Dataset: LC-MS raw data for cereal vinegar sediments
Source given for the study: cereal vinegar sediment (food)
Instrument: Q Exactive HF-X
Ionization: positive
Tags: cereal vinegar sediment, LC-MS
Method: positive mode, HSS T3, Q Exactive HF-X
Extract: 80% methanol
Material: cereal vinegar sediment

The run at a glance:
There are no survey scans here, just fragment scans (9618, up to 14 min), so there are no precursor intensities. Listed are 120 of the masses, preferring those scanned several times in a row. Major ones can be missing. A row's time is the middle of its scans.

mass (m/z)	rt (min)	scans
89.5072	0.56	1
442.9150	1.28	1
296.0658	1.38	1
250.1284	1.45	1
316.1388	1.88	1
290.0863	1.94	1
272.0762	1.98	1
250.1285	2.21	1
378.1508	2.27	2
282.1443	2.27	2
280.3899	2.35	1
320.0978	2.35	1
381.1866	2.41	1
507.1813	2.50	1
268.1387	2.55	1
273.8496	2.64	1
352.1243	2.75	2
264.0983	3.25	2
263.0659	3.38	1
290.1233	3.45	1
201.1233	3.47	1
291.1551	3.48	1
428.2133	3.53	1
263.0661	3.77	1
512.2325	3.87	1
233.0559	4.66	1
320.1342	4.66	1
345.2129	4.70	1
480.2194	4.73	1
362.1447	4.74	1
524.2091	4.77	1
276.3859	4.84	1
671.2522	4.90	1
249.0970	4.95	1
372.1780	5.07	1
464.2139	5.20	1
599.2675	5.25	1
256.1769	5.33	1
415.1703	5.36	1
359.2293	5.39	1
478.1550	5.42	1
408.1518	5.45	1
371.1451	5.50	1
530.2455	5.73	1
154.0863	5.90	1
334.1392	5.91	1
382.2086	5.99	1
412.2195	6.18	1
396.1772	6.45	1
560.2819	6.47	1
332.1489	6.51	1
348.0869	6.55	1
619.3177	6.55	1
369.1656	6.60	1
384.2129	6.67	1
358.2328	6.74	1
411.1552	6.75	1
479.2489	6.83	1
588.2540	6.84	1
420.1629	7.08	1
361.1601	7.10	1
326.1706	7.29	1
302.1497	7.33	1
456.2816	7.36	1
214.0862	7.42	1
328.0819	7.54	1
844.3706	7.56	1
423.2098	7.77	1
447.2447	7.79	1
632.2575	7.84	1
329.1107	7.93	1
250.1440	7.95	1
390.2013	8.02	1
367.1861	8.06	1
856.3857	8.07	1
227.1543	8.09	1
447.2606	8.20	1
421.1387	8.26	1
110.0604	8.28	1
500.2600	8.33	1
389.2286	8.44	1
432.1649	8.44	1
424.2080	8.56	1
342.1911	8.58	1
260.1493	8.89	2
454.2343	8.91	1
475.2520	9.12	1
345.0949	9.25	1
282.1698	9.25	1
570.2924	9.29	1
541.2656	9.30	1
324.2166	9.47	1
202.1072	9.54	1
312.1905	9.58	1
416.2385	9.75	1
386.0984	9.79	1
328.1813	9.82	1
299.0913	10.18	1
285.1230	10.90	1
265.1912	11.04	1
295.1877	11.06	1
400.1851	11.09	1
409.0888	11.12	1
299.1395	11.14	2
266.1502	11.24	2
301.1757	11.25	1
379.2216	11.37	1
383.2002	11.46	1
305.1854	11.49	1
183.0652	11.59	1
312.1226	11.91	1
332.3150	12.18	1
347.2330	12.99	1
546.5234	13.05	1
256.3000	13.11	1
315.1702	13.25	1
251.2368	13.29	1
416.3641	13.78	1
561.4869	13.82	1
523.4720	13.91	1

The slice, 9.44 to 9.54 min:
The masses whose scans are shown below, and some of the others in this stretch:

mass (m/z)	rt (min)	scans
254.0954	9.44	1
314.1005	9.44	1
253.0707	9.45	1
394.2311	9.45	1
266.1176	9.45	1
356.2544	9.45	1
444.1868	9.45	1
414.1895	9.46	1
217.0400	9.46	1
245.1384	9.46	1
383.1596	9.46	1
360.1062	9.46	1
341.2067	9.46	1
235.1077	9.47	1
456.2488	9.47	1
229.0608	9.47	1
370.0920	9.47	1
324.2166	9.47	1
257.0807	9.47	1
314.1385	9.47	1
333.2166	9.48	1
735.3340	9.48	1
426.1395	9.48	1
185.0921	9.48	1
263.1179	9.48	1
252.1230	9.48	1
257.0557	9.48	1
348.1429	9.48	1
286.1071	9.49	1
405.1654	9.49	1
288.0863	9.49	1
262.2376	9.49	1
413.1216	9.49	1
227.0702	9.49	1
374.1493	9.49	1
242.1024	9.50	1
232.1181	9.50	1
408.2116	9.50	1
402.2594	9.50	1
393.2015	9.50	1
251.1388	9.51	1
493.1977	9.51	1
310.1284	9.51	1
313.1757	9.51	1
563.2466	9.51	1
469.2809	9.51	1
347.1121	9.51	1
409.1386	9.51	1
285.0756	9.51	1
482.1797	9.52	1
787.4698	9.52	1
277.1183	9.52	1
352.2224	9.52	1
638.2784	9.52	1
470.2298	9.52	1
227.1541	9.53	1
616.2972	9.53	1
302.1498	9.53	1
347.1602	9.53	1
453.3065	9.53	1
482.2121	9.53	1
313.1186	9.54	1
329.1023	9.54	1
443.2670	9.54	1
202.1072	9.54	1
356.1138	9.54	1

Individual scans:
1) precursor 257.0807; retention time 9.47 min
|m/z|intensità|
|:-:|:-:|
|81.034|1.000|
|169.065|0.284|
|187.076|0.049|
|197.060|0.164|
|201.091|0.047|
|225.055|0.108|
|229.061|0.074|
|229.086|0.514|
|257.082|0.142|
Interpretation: The ion is C15H13O4+. Confidence 1.00.
Assigned peaks:
m/z 257.082 C15H13O4+ (precursor)
m/z 229.086 C14H13O3+ loss of CO
m/z 225.055 C14H9O3+ loss of CH4O
m/z 201.091 C13H13O2+ loss of C2O2
m/z 197.060 C13H9O2+ loss of C2H4O2
m/z 187.076 C12H11O2+ loss of C3H2O2
m/z 169.065 C12H9O+ loss of C3H4O3
m/z 81.034 C5H5O+

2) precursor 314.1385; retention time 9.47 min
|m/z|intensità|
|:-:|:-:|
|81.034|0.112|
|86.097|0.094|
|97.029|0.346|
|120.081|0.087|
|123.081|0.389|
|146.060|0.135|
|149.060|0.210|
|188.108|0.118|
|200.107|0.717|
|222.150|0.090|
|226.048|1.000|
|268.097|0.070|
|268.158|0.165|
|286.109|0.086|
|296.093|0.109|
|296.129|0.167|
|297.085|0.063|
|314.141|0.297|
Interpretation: Likely formula C18H19NO4 ([M+H]+, ion C18H20NO4+). Confidence 0.85.
Assigned peaks:
m/z 314.141 C18H20NO4+ (precursor)
m/z 296.129 C18H18NO3+ loss of H2O
m/z 286.109 C16H16NO4+ loss of C2H4
m/z 200.107 C13H14NO+
m/z 188.108 C12H14NO+
m/z 149.060 C9H9O2+
m/z 146.060 C9H8NO+
m/z 123.081 C8H11O+
m/z 120.081 C8H10N+
m/z 97.029 C5H5O2+
m/z 86.097 C5H12N+
m/z 81.034 C5H5O+

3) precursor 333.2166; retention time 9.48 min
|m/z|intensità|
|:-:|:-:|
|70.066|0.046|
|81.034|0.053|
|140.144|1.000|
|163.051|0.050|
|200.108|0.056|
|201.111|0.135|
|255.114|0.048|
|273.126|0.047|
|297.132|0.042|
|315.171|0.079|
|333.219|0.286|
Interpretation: Ion formula probably C19H29N2O3+. Confidence 0.52.
Assigned peaks:
m/z 333.219 C19H29N2O3+ (precursor)
m/z 200.108 C13H14NO+
m/z 163.051 C8H7N2O2+
m/z 140.144 C9H18N+
m/z 81.034 C5H5O+
m/z 70.066 C4H8N+

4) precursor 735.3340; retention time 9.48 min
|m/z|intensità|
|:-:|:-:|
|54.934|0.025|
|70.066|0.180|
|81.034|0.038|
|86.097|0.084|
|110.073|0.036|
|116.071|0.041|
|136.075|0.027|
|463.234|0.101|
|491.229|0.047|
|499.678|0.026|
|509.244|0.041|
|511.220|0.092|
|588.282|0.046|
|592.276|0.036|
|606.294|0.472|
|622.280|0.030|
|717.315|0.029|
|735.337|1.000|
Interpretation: Losses from the precursor: C5H7NO3 to 606.294. Small ions: 116.071 C5H10NO2+, 86.097 C5H12N+, 81.034 C5H5O+, 70.066 C4H8N+. Often a marker: 86.097 (leucine or isoleucine immonium), 70.066 (proline immonium); isomers are possible. Formula candidates: C36H51N2O14+ 0.09. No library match.

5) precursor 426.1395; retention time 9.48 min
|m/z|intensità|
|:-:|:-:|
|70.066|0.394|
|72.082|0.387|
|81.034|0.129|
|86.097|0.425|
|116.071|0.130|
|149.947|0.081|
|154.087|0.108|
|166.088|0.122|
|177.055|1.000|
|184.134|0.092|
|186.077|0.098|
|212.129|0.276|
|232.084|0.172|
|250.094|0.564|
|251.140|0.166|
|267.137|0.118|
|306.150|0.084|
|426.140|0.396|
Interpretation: Small ions: 166.088 C9H12NO2+, 116.071 C5H10NO2+, 86.097 C5H12N+, 81.034 C5H5O+, 70.066 C4H8N+. Often a marker: 86.097 (leucine or isoleucine immonium), 70.066 (proline immonium); isomers are possible. No confident formula. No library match.

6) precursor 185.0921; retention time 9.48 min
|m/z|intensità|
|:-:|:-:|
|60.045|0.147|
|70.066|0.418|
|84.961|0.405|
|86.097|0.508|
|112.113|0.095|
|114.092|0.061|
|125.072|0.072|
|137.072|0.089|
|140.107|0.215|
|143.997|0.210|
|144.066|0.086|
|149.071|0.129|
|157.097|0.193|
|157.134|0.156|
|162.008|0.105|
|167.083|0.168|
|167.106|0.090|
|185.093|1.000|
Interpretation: The ion is C8H13N2O3+. Confidence 0.91.
Assigned peaks:
m/z 185.093 C8H13N2O3+ (precursor)
m/z 167.083 C8H11N2O2+ loss of H2O
m/z 157.097 C7H13N2O2+ loss of CO
m/z 149.071 C8H9N2O+ loss of 2 H2O
m/z 144.066 C6H10NO3+ loss of C2H3N
m/z 137.072 C7H9N2O+ loss of CH4O2
m/z 125.072 C6H9N2O+ loss of C2H4O2
m/z 114.092 C6H12NO+ loss of C2HNO2
m/z 86.097 C5H12N+ loss of C3HNO3
m/z 70.066 C4H8N+
m/z 60.045 C2H6NO+

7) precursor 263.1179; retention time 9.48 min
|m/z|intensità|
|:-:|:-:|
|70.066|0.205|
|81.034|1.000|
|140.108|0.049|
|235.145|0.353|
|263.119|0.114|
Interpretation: Small ions: 81.034 C5H5O+, 70.066 C4H8N+. Often a marker: 70.066 (proline immonium); isomers are possible. No confident formula. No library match.

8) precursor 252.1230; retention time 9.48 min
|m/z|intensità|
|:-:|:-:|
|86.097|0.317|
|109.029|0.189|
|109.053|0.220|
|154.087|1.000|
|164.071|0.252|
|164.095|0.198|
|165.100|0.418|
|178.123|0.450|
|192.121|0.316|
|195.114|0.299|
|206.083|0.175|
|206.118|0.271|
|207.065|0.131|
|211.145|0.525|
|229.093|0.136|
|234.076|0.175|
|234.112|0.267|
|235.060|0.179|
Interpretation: Likely formula C13H17NO4 ([M+H]+, ion C13H18NO4+).

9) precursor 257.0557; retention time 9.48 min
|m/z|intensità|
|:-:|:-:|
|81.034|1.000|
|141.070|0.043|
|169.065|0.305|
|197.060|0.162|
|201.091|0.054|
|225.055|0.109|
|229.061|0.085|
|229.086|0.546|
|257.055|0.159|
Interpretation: Ion formula probably C13H9N2O4+. Confidence 0.54.
Assigned peaks:
m/z 257.055 C13H9N2O4+ (precursor)
m/z 229.061 C12H9N2O3+ loss of CO
m/z 169.065 C12H9O+ loss of CN2O3
m/z 141.070 C11H9+
m/z 81.034 C5H5O+

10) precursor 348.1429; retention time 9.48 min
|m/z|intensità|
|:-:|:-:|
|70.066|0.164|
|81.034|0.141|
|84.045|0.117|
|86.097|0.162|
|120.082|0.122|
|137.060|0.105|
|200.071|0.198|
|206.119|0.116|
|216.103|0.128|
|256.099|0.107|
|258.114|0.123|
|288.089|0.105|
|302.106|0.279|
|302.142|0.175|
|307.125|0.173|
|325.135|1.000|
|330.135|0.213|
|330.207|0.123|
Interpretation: Losses from the precursor: H2O to 330.135. Small ions: 120.082 C8H10N+, 86.097 C5H12N+, 84.045 C4H6NO+, 81.034 C5H5O+, 70.066 C4H8N+. Often a marker: 86.097 (leucine or isoleucine immonium), 70.066 (proline immonium); isomers are possible. No confident formula. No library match.

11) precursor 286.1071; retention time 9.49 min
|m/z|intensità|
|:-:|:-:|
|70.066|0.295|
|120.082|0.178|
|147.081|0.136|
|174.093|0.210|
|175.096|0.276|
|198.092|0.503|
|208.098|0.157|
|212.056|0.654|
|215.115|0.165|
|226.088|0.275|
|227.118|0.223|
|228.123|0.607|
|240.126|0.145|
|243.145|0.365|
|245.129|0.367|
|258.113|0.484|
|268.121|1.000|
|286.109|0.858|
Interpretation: Ion formula probably C16H16NO4+. This scan alone may not settle the call.

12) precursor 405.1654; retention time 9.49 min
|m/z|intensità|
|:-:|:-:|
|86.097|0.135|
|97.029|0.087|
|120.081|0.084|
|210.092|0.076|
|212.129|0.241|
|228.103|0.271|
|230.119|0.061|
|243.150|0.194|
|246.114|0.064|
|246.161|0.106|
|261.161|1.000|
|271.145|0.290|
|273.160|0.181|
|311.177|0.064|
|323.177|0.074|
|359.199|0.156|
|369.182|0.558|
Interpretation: Ion formula probably C20H25N2O7+. This ion alone may not settle the call. Confidence 0.76.
Assigned peaks:
m/z 273.160 C16H21N2O2+
m/z 271.145 C16H19N2O2+
m/z 261.161 C15H21N2O2+
m/z 246.114 C14H16NO3+
m/z 243.150 C15H19N2O+
m/z 230.119 C14H16NO2+
m/z 228.103 C14H14NO2+
m/z 212.129 C11H18NO3+
m/z 210.092 C14H12NO+
m/z 120.081 C8H10N+
m/z 97.029 C5H5O2+
m/z 86.097 C5H12N+

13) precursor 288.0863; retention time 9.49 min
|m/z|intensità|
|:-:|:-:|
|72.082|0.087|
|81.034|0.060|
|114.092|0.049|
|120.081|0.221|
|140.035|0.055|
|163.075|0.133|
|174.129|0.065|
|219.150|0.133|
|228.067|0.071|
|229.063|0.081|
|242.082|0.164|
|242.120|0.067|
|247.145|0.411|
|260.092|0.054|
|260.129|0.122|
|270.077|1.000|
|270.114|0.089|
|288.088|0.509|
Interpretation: Ion formula probably C15H14NO5+. The call may need more than this one scan. Confidence 0.57.
Assigned peaks:
m/z 288.088 C15H14NO5+ (precursor)
m/z 270.077 C15H12NO4+ loss of H2O
m/z 260.092 C14H14NO4+ loss of CO
m/z 242.082 C14H12NO3+ loss of CH2O2
m/z 228.067 C13H10NO3+ loss of C2H4O2
m/z 163.075 C10H11O2+
m/z 140.035 C6H6NO3+
m/z 120.081 C8H10N+
m/z 81.034 C5H5O+

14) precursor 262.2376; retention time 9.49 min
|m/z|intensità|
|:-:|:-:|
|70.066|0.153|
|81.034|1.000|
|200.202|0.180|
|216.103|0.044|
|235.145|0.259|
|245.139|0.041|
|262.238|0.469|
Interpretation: The ion is C14H32NO3+. Confidence 0.96.
Assigned peaks:
m/z 262.238 C14H32NO3+ (precursor)
m/z 200.202 C12H26NO+ loss of C2H6O2
m/z 81.034 C5H5O+
m/z 70.066 C4H8N+

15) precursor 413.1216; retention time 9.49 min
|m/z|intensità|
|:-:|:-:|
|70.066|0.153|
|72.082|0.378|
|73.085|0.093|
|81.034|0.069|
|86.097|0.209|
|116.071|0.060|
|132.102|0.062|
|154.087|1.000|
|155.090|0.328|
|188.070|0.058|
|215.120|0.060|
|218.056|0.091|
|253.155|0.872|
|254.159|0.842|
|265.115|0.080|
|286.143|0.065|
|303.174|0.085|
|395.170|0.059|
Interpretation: Small ions: 154.087 C8H12NO2+, 116.071 C5H10NO2+, 86.097 C5H12N+, 81.034 C5H5O+, 72.082 C4H10N+, 70.066 C4H8N+. Often a marker: 86.097 (leucine or isoleucine immonium), 70.066 (proline immonium); isomers are possible. No confident formula. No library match.

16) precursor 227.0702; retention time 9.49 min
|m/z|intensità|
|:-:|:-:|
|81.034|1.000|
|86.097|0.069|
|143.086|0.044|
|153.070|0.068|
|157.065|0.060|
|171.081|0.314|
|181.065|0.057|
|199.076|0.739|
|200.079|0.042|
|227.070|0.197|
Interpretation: The ion is C14H11O3+. Confidence 1.00.
Assigned peaks:
m/z 227.070 C14H11O3+ (precursor)
m/z 199.076 C13H11O2+ loss of CO
m/z 181.065 C13H9O+ loss of CH2O2
m/z 171.081 C12H11O+ loss of C2O2
m/z 157.065 C11H9O+ loss of C3H2O2
m/z 153.070 C12H9+ loss of C2H2O3
m/z 143.086 C11H11+ loss of C3O3
m/z 81.034 C5H5O+

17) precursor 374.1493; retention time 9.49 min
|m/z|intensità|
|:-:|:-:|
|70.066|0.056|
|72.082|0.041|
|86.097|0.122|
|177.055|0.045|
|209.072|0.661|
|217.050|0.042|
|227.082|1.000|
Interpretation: Small ions: 86.097 C5H12N+. Formula candidates: C22H20N3O3+ 0.42. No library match.

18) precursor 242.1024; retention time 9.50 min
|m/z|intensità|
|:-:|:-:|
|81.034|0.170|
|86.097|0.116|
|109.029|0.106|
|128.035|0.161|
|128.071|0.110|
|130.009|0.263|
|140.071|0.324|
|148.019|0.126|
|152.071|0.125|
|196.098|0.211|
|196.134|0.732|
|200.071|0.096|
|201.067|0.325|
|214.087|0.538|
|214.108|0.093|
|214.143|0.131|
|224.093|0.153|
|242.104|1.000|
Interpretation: Ion formula probably C11H16NO5+. The call may need more than this one scan.

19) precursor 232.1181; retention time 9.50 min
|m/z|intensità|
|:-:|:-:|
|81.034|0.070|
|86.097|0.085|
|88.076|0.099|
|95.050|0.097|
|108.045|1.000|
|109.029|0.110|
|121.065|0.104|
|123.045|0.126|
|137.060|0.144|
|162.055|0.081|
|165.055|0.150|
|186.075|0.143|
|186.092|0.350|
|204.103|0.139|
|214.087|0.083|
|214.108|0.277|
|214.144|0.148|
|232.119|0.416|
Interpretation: Ion formula probably C10H18NO5+. Confidence 0.84.
Assigned peaks:
m/z 232.119 C10H18NO5+ (precursor)
m/z 214.108 C10H16NO4+ loss of H2O
m/z 165.055 C9H9O3+
m/z 162.055 C9H8NO2+
m/z 137.060 C8H9O2+
m/z 123.045 C7H7O2+
m/z 121.065 C8H9O+
m/z 109.029 C6H5O2+
m/z 108.045 C6H6NO+
m/z 95.050 C6H7O+
m/z 88.076 C4H10NO+
m/z 86.097 C5H12N+
m/z 81.034 C5H5O+

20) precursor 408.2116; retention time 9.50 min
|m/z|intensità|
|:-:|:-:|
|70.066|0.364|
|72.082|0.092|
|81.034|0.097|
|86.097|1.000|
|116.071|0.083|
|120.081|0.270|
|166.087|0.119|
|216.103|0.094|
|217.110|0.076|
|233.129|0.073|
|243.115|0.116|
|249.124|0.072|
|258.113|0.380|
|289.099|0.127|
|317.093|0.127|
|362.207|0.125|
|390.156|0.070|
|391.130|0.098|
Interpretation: Losses from the precursor: CH2O2 to 362.207. Small ions: 120.081 C8H10N+, 116.071 C5H10NO2+, 86.097 C5H12N+, 81.034 C5H5O+, 72.082 C4H10N+, 70.066 C4H8N+. Often a marker: 120.081 (phenylalanine immonium), 86.097 (leucine or isoleucine immonium), 70.066 (proline immonium); isomers are possible. No confident formula. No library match.

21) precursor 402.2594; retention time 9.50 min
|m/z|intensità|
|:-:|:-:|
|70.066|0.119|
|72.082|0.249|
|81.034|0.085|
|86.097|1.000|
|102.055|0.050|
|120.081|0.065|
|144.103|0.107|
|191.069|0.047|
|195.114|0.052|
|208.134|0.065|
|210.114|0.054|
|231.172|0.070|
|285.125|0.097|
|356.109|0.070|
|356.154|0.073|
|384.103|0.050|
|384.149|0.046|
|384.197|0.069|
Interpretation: Ion formula probably C19H36N3O6+. Confidence 0.57.
Assigned peaks:
m/z 231.172 C11H23N2O3+
m/z 210.114 C11H16NO3+
m/z 208.134 C12H18NO2+
m/z 195.114 C10H15N2O2+
m/z 144.103 C7H14NO2+
m/z 120.081 C8H10N+
m/z 102.055 C4H8NO2+
m/z 86.097 C5H12N+
m/z 81.034 C5H5O+
m/z 72.082 C4H10N+
m/z 70.066 C4H8N+

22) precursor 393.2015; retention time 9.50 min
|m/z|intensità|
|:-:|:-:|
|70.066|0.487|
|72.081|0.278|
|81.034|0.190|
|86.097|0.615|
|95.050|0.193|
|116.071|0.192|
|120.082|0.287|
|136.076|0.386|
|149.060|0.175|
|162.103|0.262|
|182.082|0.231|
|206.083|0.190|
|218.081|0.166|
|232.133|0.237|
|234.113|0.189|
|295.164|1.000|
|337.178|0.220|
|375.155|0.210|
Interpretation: Small ions: 162.103 C9H12N3+, 136.076 C8H10NO+, 120.082 C8H10N+, 116.071 C5H10NO2+, 95.050 C6H7O+, 86.097 C5H12N+, 81.034 C5H5O+, 72.081 C4H10N+, 70.066 C4H8N+. Often a marker: 136.076 (tyrosine immonium), 120.082 (phenylalanine immonium), 86.097 (leucine or isoleucine immonium); isomers are possible. No confident formula. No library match.

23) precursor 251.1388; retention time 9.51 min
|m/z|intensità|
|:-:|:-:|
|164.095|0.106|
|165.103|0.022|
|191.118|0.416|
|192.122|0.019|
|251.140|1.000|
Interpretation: The ion is C13H19N2O3+. Confidence 1.00.
Assigned peaks:
m/z 251.140 C13H19N2O3+ (precursor)
m/z 191.118 C11H15N2O+ loss of C2H4O2
m/z 165.103 C9H13N2O+ loss of C4H6O2
m/z 164.095 C9H12N2O+•

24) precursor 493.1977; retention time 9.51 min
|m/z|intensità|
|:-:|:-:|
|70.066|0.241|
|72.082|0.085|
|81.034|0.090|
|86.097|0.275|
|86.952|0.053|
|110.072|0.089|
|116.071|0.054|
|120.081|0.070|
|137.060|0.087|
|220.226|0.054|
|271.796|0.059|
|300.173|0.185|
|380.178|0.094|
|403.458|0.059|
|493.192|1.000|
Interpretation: Small ions: 120.081 C8H10N+, 116.071 C5H10NO2+, 110.072 C5H8N3+, 86.097 C5H12N+, 81.034 C5H5O+, 70.066 C4H8N+. Often a marker: 120.081 (phenylalanine immonium), 110.072 (histidine immonium), 86.097 (leucine or isoleucine immonium); isomers are possible. No confident formula. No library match.

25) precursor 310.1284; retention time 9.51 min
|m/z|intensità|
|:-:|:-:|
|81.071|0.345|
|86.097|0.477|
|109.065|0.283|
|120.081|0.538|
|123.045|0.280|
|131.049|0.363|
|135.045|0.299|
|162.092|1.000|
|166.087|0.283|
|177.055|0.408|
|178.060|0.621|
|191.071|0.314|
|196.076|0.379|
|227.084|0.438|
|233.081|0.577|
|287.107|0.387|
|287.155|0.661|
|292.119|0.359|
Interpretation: Losses from the precursor: H2O to 292.119. Small ions: 123.045 C7H7O2+, 120.081 C8H10N+, 109.065 C7H9O+, 86.097 C5H12N+, 81.071 C6H9+. Often a marker: 120.081 (phenylalanine immonium), 86.097 (leucine or isoleucine immonium); isomers are possible. No confident formula. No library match.

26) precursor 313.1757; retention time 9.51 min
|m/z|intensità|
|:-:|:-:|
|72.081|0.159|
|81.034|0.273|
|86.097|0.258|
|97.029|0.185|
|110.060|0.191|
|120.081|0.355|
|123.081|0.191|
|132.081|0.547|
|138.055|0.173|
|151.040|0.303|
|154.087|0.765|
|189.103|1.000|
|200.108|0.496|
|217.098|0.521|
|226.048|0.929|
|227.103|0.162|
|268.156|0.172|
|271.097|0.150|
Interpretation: Losses from the precursor: CH3NO to 268.156. Small ions: 154.087 C8H12NO2+, 138.055 C7H8NO2+, 132.081 C9H10N+, 123.081 C8H11O+, 120.081 C8H10N+, 110.060 C6H8NO+, 97.029 C5H5O2+, 86.097 C5H12N+, 81.034 C5H5O+, 72.081 C4H10N+. Often a marker: 120.081 (phenylalanine immonium), 86.097 (leucine or isoleucine immonium); isomers are possible. No confident formula. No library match.

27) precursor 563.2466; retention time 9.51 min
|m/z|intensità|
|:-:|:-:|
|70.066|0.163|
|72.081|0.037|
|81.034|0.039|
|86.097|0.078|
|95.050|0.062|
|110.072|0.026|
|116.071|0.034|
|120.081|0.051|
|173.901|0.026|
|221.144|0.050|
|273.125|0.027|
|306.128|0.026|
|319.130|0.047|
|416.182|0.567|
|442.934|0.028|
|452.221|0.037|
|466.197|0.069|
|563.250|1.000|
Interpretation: Likely formula C28H36N4O7 ([M+Na]+, ion C28H36N4NaO7+). Confidence 0.95.
Assigned peaks:
m/z 563.250 C28H36N4NaO7+ (precursor)
m/z 466.197 C23H29N3NaO6+ loss of C5H7NO
m/z 452.221 C25H30N3O5+
m/z 416.182 C19H27N3NaO6+
m/z 319.130 C16H19N2O5+
m/z 273.125 C15H17N2O3+
m/z 120.081 C8H10N+
m/z 116.071 C5H10NO2+
m/z 110.072 C5H8N3+
m/z 95.050 C6H7O+
m/z 86.097 C5H12N+
m/z 81.034 C5H5O+
m/z 72.081 C4H10N+
m/z 70.066 C4H8N+

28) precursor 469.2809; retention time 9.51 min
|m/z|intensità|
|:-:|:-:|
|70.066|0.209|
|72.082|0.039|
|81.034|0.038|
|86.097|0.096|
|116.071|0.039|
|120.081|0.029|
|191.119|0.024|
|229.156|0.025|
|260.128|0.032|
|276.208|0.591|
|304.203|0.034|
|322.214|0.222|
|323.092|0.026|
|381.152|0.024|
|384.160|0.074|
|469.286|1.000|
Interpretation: Small ions: 116.071 C5H10NO2+, 86.097 C5H12N+, 81.034 C5H5O+, 72.082 C4H10N+, 70.066 C4H8N+. Often a marker: 86.097 (leucine or isoleucine immonium), 70.066 (proline immonium); isomers are possible. Formula candidates: C26H37N4O4+ 0.17. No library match.

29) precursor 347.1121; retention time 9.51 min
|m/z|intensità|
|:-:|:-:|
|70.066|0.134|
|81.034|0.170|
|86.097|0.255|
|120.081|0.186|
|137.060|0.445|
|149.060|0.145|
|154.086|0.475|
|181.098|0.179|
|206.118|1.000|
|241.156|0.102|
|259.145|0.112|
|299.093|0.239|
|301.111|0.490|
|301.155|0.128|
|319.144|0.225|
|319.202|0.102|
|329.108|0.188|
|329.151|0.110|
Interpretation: Small ions: 120.081 C8H10N+, 86.097 C5H12N+, 81.034 C5H5O+, 70.066 C4H8N+. Often a marker: 120.081 (phenylalanine immonium), 86.097 (leucine or isoleucine immonium); isomers are possible. No confident formula. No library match.

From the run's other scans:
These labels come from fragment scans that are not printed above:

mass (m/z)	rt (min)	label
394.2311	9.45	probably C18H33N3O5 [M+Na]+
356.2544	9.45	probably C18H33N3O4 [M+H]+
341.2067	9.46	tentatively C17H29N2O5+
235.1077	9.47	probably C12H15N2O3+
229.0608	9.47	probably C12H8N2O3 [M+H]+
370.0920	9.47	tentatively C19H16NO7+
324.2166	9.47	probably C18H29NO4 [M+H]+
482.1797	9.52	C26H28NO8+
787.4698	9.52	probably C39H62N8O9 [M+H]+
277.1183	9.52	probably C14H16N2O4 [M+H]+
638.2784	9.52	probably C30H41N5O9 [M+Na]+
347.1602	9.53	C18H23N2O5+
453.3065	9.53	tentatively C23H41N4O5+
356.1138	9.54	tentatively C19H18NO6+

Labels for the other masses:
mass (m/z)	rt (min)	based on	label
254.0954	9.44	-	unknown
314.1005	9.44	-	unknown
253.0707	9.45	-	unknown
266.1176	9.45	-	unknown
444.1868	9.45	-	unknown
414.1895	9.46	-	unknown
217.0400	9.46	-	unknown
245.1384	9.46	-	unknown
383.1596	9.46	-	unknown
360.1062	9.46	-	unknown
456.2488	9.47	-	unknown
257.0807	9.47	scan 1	C15H13O4+
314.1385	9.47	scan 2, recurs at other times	probably C18H19NO4 [M+H]+ (perhaps background, or a peak's tail)
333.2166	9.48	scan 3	tentatively C19H29N2O3+
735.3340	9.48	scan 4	unknown
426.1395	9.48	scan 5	unknown
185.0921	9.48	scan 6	C8H13N2O3+
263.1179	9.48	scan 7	unknown
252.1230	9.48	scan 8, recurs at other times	probably C13H17NO4 [M+H]+ (perhaps background, or a peak's tail)
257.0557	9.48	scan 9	tentatively C13H9N2O4+
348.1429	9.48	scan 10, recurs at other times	unknown (perhaps background, or a peak's tail)
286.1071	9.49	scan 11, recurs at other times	tentatively C16H16NO4+ (perhaps background, or a peak's tail)
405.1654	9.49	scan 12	tentatively C20H25N2O7+
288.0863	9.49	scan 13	tentatively C15H14NO5+
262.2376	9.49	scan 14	C14H32NO3+
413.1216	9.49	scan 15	unknown
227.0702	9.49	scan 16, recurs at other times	C14H11O3+ (perhaps background, or a peak's tail)
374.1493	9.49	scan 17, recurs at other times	unknown (perhaps background, or a peak's tail)
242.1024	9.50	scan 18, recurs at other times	tentatively C11H16NO5+ (perhaps background, or a peak's tail)
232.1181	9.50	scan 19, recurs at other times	tentatively C10H18NO5+ (perhaps background, or a peak's tail)
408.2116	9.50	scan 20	unknown
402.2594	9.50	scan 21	tentatively C19H36N3O6+
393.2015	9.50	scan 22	unknown
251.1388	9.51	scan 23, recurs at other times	C13H19N2O3+ (perhaps background, or a peak's tail)
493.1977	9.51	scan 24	unknown
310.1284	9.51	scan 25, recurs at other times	unknown (perhaps background, or a peak's tail)
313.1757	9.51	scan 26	unknown
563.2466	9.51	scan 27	probably C28H36N4O7 [M+Na]+
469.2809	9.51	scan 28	unknown
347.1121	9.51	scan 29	unknown
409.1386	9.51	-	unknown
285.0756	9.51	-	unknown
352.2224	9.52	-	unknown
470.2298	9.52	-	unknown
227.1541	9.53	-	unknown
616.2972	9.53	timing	probably [M+H]+ of the molecule that gives 638.2784 (C30H41N5O9)
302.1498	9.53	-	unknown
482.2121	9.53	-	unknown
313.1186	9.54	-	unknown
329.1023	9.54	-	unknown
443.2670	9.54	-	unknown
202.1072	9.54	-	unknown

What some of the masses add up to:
- At 9.52 min, 2 masses probably come from one molecule, C30H41N5O9: 638.2784 [M+Na]+ and 616.2972 [M+H]+.